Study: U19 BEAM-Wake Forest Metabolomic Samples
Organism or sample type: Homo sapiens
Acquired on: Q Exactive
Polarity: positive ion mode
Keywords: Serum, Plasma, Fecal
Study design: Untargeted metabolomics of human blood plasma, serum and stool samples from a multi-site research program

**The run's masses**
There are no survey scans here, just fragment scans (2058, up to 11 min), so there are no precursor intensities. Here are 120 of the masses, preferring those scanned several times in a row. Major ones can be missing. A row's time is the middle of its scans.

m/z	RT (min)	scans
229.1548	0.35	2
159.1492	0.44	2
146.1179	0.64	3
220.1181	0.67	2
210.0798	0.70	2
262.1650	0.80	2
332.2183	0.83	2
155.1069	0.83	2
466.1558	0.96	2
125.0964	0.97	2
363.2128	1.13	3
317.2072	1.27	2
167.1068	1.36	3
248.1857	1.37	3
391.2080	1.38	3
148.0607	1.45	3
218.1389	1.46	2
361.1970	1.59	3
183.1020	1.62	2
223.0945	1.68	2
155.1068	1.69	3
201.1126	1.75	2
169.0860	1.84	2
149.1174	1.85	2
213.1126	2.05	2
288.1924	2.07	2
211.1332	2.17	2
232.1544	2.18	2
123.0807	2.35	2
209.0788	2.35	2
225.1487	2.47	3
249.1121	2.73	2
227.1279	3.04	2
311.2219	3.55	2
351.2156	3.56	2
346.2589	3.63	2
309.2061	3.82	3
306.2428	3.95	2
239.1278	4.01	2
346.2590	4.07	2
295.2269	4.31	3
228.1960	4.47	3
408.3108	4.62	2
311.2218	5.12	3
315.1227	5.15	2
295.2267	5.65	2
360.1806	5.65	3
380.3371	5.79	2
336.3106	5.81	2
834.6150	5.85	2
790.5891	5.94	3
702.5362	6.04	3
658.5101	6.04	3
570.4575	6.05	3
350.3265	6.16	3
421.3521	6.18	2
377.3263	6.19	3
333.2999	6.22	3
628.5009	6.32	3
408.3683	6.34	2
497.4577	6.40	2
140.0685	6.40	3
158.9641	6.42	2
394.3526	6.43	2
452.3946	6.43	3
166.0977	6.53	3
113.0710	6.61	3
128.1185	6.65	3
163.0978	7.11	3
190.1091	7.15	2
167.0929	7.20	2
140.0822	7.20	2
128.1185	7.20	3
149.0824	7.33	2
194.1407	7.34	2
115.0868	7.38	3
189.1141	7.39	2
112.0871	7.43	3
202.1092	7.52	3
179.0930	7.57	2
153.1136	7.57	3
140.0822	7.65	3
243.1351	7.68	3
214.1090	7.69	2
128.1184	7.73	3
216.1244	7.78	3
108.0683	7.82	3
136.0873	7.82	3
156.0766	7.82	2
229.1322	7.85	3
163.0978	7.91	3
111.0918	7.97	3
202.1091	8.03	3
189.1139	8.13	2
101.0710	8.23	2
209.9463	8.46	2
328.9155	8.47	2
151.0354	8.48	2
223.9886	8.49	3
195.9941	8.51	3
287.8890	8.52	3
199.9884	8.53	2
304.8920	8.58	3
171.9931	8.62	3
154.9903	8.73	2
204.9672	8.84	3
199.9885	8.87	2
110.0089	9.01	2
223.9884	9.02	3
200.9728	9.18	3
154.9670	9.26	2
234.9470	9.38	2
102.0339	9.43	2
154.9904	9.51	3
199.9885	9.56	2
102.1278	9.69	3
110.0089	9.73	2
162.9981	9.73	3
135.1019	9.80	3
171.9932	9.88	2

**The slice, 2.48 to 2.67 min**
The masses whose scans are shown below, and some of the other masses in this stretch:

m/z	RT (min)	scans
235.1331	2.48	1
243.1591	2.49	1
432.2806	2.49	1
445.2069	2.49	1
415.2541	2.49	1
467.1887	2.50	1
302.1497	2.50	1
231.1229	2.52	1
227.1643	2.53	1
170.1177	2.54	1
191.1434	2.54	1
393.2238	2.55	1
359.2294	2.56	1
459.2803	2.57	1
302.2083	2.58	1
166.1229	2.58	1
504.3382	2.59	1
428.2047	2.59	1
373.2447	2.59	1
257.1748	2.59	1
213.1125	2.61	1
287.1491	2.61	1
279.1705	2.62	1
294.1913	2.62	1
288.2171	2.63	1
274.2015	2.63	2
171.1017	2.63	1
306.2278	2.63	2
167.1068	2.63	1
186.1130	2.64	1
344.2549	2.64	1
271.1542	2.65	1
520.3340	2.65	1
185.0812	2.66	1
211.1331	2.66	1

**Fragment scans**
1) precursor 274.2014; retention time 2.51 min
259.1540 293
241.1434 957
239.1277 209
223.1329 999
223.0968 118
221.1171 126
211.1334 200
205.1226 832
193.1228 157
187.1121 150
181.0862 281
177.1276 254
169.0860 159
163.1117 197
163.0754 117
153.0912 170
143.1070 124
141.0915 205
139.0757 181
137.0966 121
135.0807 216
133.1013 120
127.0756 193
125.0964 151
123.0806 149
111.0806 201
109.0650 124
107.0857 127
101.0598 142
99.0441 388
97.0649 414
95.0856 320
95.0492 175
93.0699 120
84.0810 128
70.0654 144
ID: Ion formula probably C14H28NO4+. A better scan would help confirm this.
Peaks: 70.0654: C4H8N+; 84.0810: C5H10N+; 93.0699: C7H9+; 95.0492: C6H7O+; 95.0856: C7H11+; 97.0649: C6H9O+; 99.0441: C5H7O2+; 101.0598: C5H9O2+; 107.0857: C8H11+; 109.0650: C7H9O+; 111.0806: C7H11O+; 123.0806: C8H11O+; 125.0964: C8H13O+; 127.0756: C7H11O2+; 133.1013: C10H13+; 135.0807: C9H11O+; 137.0966: C9H13O+; 139.0757: C8H11O2+; 141.0915: C8H13O2+; 143.1070: C8H15O2+; 163.1117: C11H15O+; 177.1276: C12H17O+; 193.1228: C12H17O2+; 211.1334: C12H19O3+

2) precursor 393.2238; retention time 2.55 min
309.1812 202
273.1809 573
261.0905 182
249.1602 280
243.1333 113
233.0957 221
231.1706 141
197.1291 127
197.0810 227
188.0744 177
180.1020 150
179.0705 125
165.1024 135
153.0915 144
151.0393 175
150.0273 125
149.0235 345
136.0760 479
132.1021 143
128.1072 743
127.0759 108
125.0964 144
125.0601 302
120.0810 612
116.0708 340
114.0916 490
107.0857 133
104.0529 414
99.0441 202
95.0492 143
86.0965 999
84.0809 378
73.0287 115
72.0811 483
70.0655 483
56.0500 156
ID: C17H33N2O8+; most likely C17H32N2O8 as [M+H]+. No structure assigned. A better scan would help confirm this.
Peaks: 56.0500: C3H6N+; 70.0655: C4H8N+; 72.0811: C4H10N+; 73.0287: C3H5O2+; 84.0809: C5H10N+; 86.0965: C5H12N+; 95.0492: C6H7O+; 99.0441: C5H7O2+; 107.0857: C8H11+; 114.0916: C6H12NO+; 116.0708: C5H10NO2+; 120.0810: C8H10N+; 125.0601: C7H9O2+; 125.0964: C8H13O+; 127.0759: C7H11O2+; 128.1072: C7H14NO+; 132.1021: C6H14NO2+; 136.0760: C8H10NO+; 149.0235: C8H5O3+; 151.0393: C8H7O3+; 153.0915: C9H13O2+; 165.1024: C9H13N2O+; 179.0705: C10H11O3+; 180.1020: C10H14NO2+; 197.0810: C10H13O4+; 197.1291: C10H17N2O2+; 231.1706: C11H23N2O3+; 243.1333: C11H19N2O4+; 249.1602: C14H21N2O2+; 273.1809: C13H25N2O4+; 309.1812: C16H25N2O4+

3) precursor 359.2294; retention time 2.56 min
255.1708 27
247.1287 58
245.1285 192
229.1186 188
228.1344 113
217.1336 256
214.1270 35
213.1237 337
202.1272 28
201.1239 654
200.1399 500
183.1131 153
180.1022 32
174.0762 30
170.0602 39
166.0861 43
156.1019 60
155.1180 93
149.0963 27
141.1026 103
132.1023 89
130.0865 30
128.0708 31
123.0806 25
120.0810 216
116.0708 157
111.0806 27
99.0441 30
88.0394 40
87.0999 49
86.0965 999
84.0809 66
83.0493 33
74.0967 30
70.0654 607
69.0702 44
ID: Tentatively Asn-Leu-Ile, CCC(C)C(NC(=O)C(CC(C)C)NC(=O)C(N)CC(N)=O)C(=O)O or a related isomer (C16H30N4O5, [M+H]+). Class: Polypeptides.
Peaks: 69.0702: C5H9+; 70.0654: C4H8N+; 84.0809: C5H10N+; 86.0965: C5H12N+; 116.0708: C5H10NO2+; 120.0810: C8H10N+; 132.1023: C6H14NO2+; 141.1026: C7H13N2O+; 155.1180: C8H15N2O+; 156.1019: C8H14NO2+; 166.0861: C9H12NO2+; 183.1131: C9H15N2O2+; 200.1399: C9H18N3O2+; 201.1239: C9H17N2O3+; 213.1237: C10H17N2O3+; 217.1336: C13H17N2O+; 228.1344: C10H18N3O3+; 229.1186: C10H17N2O4+; 245.1285: C14H17N2O2+; 247.1287: C10H19N2O5+

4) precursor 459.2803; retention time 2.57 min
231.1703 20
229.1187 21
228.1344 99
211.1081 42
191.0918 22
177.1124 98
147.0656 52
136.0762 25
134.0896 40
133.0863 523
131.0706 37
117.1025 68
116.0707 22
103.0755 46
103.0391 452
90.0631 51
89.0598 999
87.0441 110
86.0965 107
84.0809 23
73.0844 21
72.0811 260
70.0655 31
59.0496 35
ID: Small ions: 147.0656 C6H11O4+, 133.0863 C6H13O3+, 117.1025 C5H13N2O+, 103.0391 C4H7O3+, 89.0598 C4H9O2+, 87.0441 C4H7O2+, 86.0965 C5H12N+, 72.0811 C4H10N+. Often a marker: 133.0863 (polyethylene glycol unit), 89.0598 (polyethylene glycol unit); isomers are possible.

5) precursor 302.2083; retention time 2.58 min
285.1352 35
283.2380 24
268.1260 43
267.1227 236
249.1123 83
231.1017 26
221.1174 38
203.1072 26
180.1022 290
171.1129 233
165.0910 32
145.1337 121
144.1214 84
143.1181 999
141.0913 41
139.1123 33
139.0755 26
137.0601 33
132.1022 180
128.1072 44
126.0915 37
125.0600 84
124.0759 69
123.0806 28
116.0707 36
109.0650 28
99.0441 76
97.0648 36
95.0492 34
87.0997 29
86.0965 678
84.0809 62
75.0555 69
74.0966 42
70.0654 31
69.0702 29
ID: Ion formula probably C14H28N3O4+.
Peaks: 74.0966: C4H12N+; 75.0555: C2H7N2O+; 84.0809: C5H10N+; 86.0965: C5H12N+; 99.0441: C5H7O2+; 124.0759: C7H10NO+; 125.0600: C7H9O2+; 128.1072: C7H14NO+; 132.1022: C6H14NO2+; 141.0913: C8H13O2+; 143.1181: C7H15N2O+; 145.1337: C7H17N2O+; 171.1129: C8H15N2O2+

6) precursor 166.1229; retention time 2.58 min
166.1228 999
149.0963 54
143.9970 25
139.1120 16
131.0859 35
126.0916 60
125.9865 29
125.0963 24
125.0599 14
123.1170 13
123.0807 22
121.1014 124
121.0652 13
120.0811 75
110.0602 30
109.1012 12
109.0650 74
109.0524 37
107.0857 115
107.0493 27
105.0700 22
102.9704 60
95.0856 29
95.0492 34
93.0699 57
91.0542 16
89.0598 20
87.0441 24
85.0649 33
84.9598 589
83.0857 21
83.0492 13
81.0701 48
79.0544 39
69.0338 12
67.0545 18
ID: Ion formula C10H16NO+; adduct and structure open.

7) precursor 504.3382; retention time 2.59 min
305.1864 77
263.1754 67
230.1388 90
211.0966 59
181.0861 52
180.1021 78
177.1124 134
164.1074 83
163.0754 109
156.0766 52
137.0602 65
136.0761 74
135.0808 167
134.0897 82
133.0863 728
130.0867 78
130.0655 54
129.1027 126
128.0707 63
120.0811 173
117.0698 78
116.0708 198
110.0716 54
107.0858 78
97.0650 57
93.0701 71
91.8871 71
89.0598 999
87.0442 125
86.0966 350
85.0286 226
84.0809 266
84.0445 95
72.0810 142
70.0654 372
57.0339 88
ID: Ion formula probably C22H50NO11+.
Peaks: 57.0339: C3H5O+; 85.0286: C4H5O2+; 87.0442: C4H7O2+; 89.0598: C4H9O2+; 93.0701: C7H9+; 97.0650: C6H9O+; 107.0858: C8H11+; 117.0698: C9H9+; 133.0863: C6H13O3+; 135.0808: C9H11O+; 137.0602: C8H9O2+; 163.0754: C10H11O2+; 164.1074: C10H14NO+; 177.1124: C8H17O4+; 180.1021: C10H14NO2+; 181.0861: C10H13O3+; 211.0966: C11H15O4+; 230.1388: C11H20NO4+

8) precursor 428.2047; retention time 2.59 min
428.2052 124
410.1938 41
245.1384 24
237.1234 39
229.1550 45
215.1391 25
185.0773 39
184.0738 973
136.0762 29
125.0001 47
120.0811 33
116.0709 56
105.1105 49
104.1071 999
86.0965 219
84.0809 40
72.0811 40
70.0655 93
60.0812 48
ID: Probably LPC 9:1;O2, C17H34NO9P, as [M+H]+.
Peaks: 60.0812: C3H10N+; 70.0655: C4H8N+; 72.0811: C4H10N+; 86.0965: C5H12N+; 104.1071: C5H14NO+; 116.0709: C5H10NO2+; 125.0001: C2H6O4P+; 184.0738: C5H15NO4P+; 410.1938: C17H33NO8P+ (H2O lost); 428.2052: precursor

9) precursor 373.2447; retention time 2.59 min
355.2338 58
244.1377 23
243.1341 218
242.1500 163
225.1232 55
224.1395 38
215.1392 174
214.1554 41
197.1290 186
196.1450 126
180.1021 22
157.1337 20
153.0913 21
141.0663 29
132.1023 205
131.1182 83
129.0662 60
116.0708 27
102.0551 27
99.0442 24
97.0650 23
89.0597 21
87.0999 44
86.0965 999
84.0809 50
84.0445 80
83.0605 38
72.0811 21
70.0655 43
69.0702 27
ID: Tentatively Gln-Leu-Ile, CCC(C)C(NC(=O)C(CC(C)C)NC(=O)C(N)CCC(N)=O)C(=O)O or a related isomer (C17H32N4O5, [M+H]+). Class: Carboxylic acids and derivatives.
Peaks: 70.0655: C4H8N+; 84.0445: C4H6NO+; 84.0809: C5H10N+; 86.0965: C5H12N+; 129.0662: C5H9N2O2+; 131.1182: C6H15N2O+; 132.1023: C6H14NO2+; 196.1450: C10H18N3O+; 197.1290: C10H17N2O2+; 214.1554: C10H20N3O2+; 215.1392: C10H19N2O3+; 225.1232: C11H17N2O3+; 242.1500: C11H20N3O3+; 243.1341: C11H19N2O4+; 355.2338: C17H31N4O4+ (H2O lost)

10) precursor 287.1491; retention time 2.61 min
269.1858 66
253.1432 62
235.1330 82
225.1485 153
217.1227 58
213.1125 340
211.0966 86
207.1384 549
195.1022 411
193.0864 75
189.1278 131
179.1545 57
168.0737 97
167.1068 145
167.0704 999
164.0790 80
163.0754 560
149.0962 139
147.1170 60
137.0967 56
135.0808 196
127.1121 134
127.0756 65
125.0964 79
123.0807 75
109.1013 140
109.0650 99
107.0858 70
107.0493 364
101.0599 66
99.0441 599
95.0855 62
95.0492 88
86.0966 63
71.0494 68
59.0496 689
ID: C14H23O6+; most likely C14H22O6 as [M+H]+. No structure assigned.
Peaks: 59.0496: C3H7O+; 71.0494: C4H7O+; 95.0492: C6H7O+; 95.0855: C7H11+; 99.0441: C5H7O2+; 101.0599: C5H9O2+; 107.0493: C7H7O+; 107.0858: C8H11+; 109.0650: C7H9O+; 109.1013: C8H13+; 123.0807: C8H11O+; 125.0964: C8H13O+; 127.0756: C7H11O2+; 127.1121: C8H15O+; 135.0808: C9H11O+; 137.0967: C9H13O+; 147.1170: C11H15+; 149.0962: C10H13O+; 167.0704: C9H11O3+; 167.1068: C10H15O2+; 189.1278: C13H17O+; 193.0864: C11H13O3+; 195.1022: C11H15O3+ (C3H8O3 lost); 207.1384: C13H19O2+ (CH4O4 lost); 211.0966: C11H15O4+ (C3H8O2 lost); 213.1125: C11H17O4+ (C3H6O2 lost); 225.1485: C13H21O3+ (CH2O3 lost)

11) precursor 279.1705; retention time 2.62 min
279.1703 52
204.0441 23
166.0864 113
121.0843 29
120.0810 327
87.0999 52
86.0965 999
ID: Tentatively H-Leu-Phe-OH, CC(C)CC(N)C(=O)NC(Cc1ccccc1)C(=O)O or a related isomer (C15H22N2O3, [M+H]+). Class: Carboxylic acids and derivatives.
Peaks: 86.0965: C5H12N+; 120.0810: C8H10N+; 166.0864: C9H12NO2+; 279.1703: precursor

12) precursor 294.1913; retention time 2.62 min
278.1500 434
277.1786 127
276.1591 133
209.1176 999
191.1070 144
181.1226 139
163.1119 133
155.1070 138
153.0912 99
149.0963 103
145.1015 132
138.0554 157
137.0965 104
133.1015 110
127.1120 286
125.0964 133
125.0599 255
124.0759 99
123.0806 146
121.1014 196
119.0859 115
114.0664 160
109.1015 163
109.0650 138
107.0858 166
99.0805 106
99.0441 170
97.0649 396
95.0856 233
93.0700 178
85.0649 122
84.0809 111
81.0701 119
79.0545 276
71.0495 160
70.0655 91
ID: Ion formula probably C13H28NO6+.
Peaks: 71.0495: C4H7O+; 79.0545: C6H7+; 81.0701: C6H9+; 85.0649: C5H9O+; 93.0700: C7H9+; 95.0856: C7H11+; 97.0649: C6H9O+; 99.0441: C5H7O2+; 99.0805: C6H11O+; 107.0858: C8H11+; 109.0650: C7H9O+; 109.1015: C8H13+; 119.0859: C9H11+; 121.1014: C9H13+; 123.0806: C8H11O+; 125.0599: C7H9O2+; 125.0964: C8H13O+; 127.1120: C8H15O+; 133.1015: C10H13+; 137.0965: C9H13O+; 145.1015: C11H13+; 149.0963: C10H13O+; 153.0912: C9H13O2+; 155.1070: C9H15O2+; 163.1119: C11H15O+; 181.1226: C11H17O2+; 191.1070: C12H15O2+; 209.1176: C12H17O3+

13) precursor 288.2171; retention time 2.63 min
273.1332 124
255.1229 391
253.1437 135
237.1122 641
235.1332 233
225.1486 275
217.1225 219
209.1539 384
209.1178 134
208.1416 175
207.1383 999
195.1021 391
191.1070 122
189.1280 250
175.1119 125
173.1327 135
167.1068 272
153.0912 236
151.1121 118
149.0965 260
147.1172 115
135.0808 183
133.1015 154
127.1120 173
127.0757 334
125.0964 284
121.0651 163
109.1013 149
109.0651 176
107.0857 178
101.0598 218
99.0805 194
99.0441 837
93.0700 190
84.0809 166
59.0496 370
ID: C15H30NO4+; most likely C15H26O4 as [M+NH4]+. No structure assigned.
Peaks: 59.0496: C3H7O+; 93.0700: C7H9+; 99.0441: C5H7O2+; 99.0805: C6H11O+; 101.0598: C5H9O2+; 107.0857: C8H11+; 109.0651: C7H9O+; 109.1013: C8H13+; 121.0651: C8H9O+; 125.0964: C8H13O+; 127.0757: C7H11O2+; 127.1120: C8H15O+; 133.1015: C10H13+; 135.0808: C9H11O+; 147.1172: C11H15+; 149.0965: C10H13O+; 151.1121: C10H15O+; 153.0912: C9H13O2+; 173.1327: C13H17+; 175.1119: C12H15O+; 189.1280: C13H17O+; 207.1383: C13H19O2+; 209.1539: C13H21O2+; 225.1486: C13H21O3+

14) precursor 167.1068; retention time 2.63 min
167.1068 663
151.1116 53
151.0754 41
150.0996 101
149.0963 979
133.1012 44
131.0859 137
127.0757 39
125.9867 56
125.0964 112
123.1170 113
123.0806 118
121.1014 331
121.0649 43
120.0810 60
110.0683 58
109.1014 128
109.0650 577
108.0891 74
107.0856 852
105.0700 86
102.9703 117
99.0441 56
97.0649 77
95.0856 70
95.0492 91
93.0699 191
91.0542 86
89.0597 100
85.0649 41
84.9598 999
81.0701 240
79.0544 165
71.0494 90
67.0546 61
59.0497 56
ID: Ion formula C10H15O2+; adduct and structure open.
Peaks: 59.0497: C3H7O+; 67.0546: C5H7+; 71.0494: C4H7O+ (C6H8O lost); 79.0544: C6H7+ (C4H8O2 lost); 81.0701: C6H9+ (C4H6O2 lost); 85.0649: C5H9O+ (C5H6O lost); 91.0542: C7H7+ (C3H8O2 lost); 93.0699: C7H9+ (C3H6O2 lost); 95.0492: C6H7O+ (C4H8O lost); 95.0856: C7H11+ (C3H4O2 lost); 97.0649: C6H9O+ (C4H6O lost); 99.0441: C5H7O2+ (C5H8 lost); 105.0700: C8H9+ (C2H6O2 lost); 107.0856: C8H11+ (C2H4O2 lost); 109.0650: C7H9O+ (C3H6O lost); 109.1014: C8H13+ (C2H2O2 lost); 121.0649: C8H9O+ (C2H6O lost); 121.1014: C9H13+ (CH2O2 lost); 123.0806: C8H11O+ (C2H4O lost); 123.1170: C9H15+ (CO2 lost); 125.0964: C8H13O+ (C2H2O lost); 131.0859: C10H11+ (2 H2O lost); 149.0963: C10H13O+ (H2O lost); 151.0754: C9H11O2+ (CH4 lost); 167.1068: precursor

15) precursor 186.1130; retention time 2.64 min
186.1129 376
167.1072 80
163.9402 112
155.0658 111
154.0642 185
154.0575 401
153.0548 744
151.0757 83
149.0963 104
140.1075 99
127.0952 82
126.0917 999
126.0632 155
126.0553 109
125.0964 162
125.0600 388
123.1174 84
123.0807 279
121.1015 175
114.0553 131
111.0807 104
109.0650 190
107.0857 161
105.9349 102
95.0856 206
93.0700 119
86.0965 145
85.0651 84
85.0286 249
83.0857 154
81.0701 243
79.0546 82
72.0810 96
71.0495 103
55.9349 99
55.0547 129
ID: Ion formula probably C9H16NO3+.
Peaks: 55.0547: C4H7+; 71.0495: C4H7O+; 72.0810: C4H10N+; 79.0546: C6H7+; 81.0701: C6H9+; 83.0857: C6H11+; 85.0286: C4H5O2+; 85.0651: C5H9O+; 86.0965: C5H12N+; 93.0700: C7H9+ (C2H7NO3 lost); 95.0856: C7H11+ (C2H5NO3 lost); 107.0857: C8H11+ (CH5NO3 lost); 109.0650: C7H9O+ (C2H7NO2 lost); 111.0807: C7H11O+ (C2H5NO2 lost); 114.0553: C5H8NO2+ (C4H8O lost); 123.0807: C8H11O+ (CH5NO2 lost); 125.0600: C7H9O2+ (C2H7NO lost); 125.0964: C8H13O+ (CH3NO2 lost); 126.0553: C6H8NO2+ (C3H8O lost); 126.0917: C7H12NO+ (C2H4O2 lost); 140.1075: C8H14NO+ (CH2O2 lost); 151.0757: C9H11O2+ (H2O + NH3 lost); 186.1129: precursor

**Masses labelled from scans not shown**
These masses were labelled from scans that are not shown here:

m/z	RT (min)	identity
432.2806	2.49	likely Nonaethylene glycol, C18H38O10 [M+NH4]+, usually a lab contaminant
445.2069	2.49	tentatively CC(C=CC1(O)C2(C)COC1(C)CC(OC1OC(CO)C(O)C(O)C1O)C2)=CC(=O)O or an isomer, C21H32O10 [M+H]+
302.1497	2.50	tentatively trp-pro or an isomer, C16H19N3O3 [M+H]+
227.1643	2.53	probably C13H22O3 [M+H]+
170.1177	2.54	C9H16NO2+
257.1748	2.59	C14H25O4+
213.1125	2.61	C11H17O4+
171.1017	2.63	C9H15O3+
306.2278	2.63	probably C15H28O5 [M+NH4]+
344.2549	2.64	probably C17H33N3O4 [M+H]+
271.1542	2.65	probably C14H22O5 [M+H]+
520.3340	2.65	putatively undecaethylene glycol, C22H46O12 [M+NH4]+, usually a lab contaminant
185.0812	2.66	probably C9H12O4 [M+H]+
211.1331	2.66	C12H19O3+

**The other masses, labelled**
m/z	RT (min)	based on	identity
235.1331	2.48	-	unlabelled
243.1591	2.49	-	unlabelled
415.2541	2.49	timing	probably [M+H]+ of the molecule that gives 432.2806 (likely Nonaethylene glycol), usually a lab contaminant
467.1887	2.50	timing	probably [M+Na]+ of the molecule that gives 445.2069 (C21H32O10)
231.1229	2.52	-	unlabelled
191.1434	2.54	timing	probably [M+H-2H2O]+ of the molecule that gives 227.1643 (C13H22O3)
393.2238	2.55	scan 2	probably C17H32N2O8 [M+H]+
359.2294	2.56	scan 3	tentatively Asn-Leu-Ile or an isomer, C16H30N4O5 [M+H]+
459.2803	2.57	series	likely an ethoxylated polymer, in a series 44.026 Da apart in neutral mass
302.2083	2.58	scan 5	tentatively C14H28N3O4+
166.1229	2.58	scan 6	probably C10H16NO+
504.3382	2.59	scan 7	tentatively C22H50NO11+
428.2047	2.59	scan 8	likely LPC 9:1;O2, C17H34NO9P [M+H]+
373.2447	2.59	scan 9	tentatively Gln-Leu-Ile or an isomer, C17H32N4O5 [M+H]+
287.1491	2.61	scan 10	probably C14H22O6 [M+H]+
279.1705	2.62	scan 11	tentatively H-Leu-Phe-OH or an isomer, C15H22N2O3 [M+H]+
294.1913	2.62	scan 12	tentatively C13H28NO6+
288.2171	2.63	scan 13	probably C15H26O4 [M+NH4]+
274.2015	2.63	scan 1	tentatively C14H28NO4+
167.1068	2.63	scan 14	C10H15O2+
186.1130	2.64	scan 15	tentatively C9H16NO3+

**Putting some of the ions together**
- At 2.49 min, 2 masses probably come from one molecule, likely Nonaethylene glycol (C18H38O10), usually a lab contaminant: 432.2806 [M+NH4]+ and 415.2541 [M+H]+.
- At 2.49 min, 2 masses probably come from one molecule, tentatively CC(C=CC1(O)C2(C)COC1(C)CC(OC1OC(CO)C(O)C(O)C1O)C2)=CC(=O)O or an isomer (C21H32O10): 445.2069 [M+H]+ and 467.1887 [M+Na]+.
- At 2.53 min, 2 masses probably come from one molecule, C13H22O3: 227.1643 [M+H]+ and 191.1434 [M+H-2H2O]+.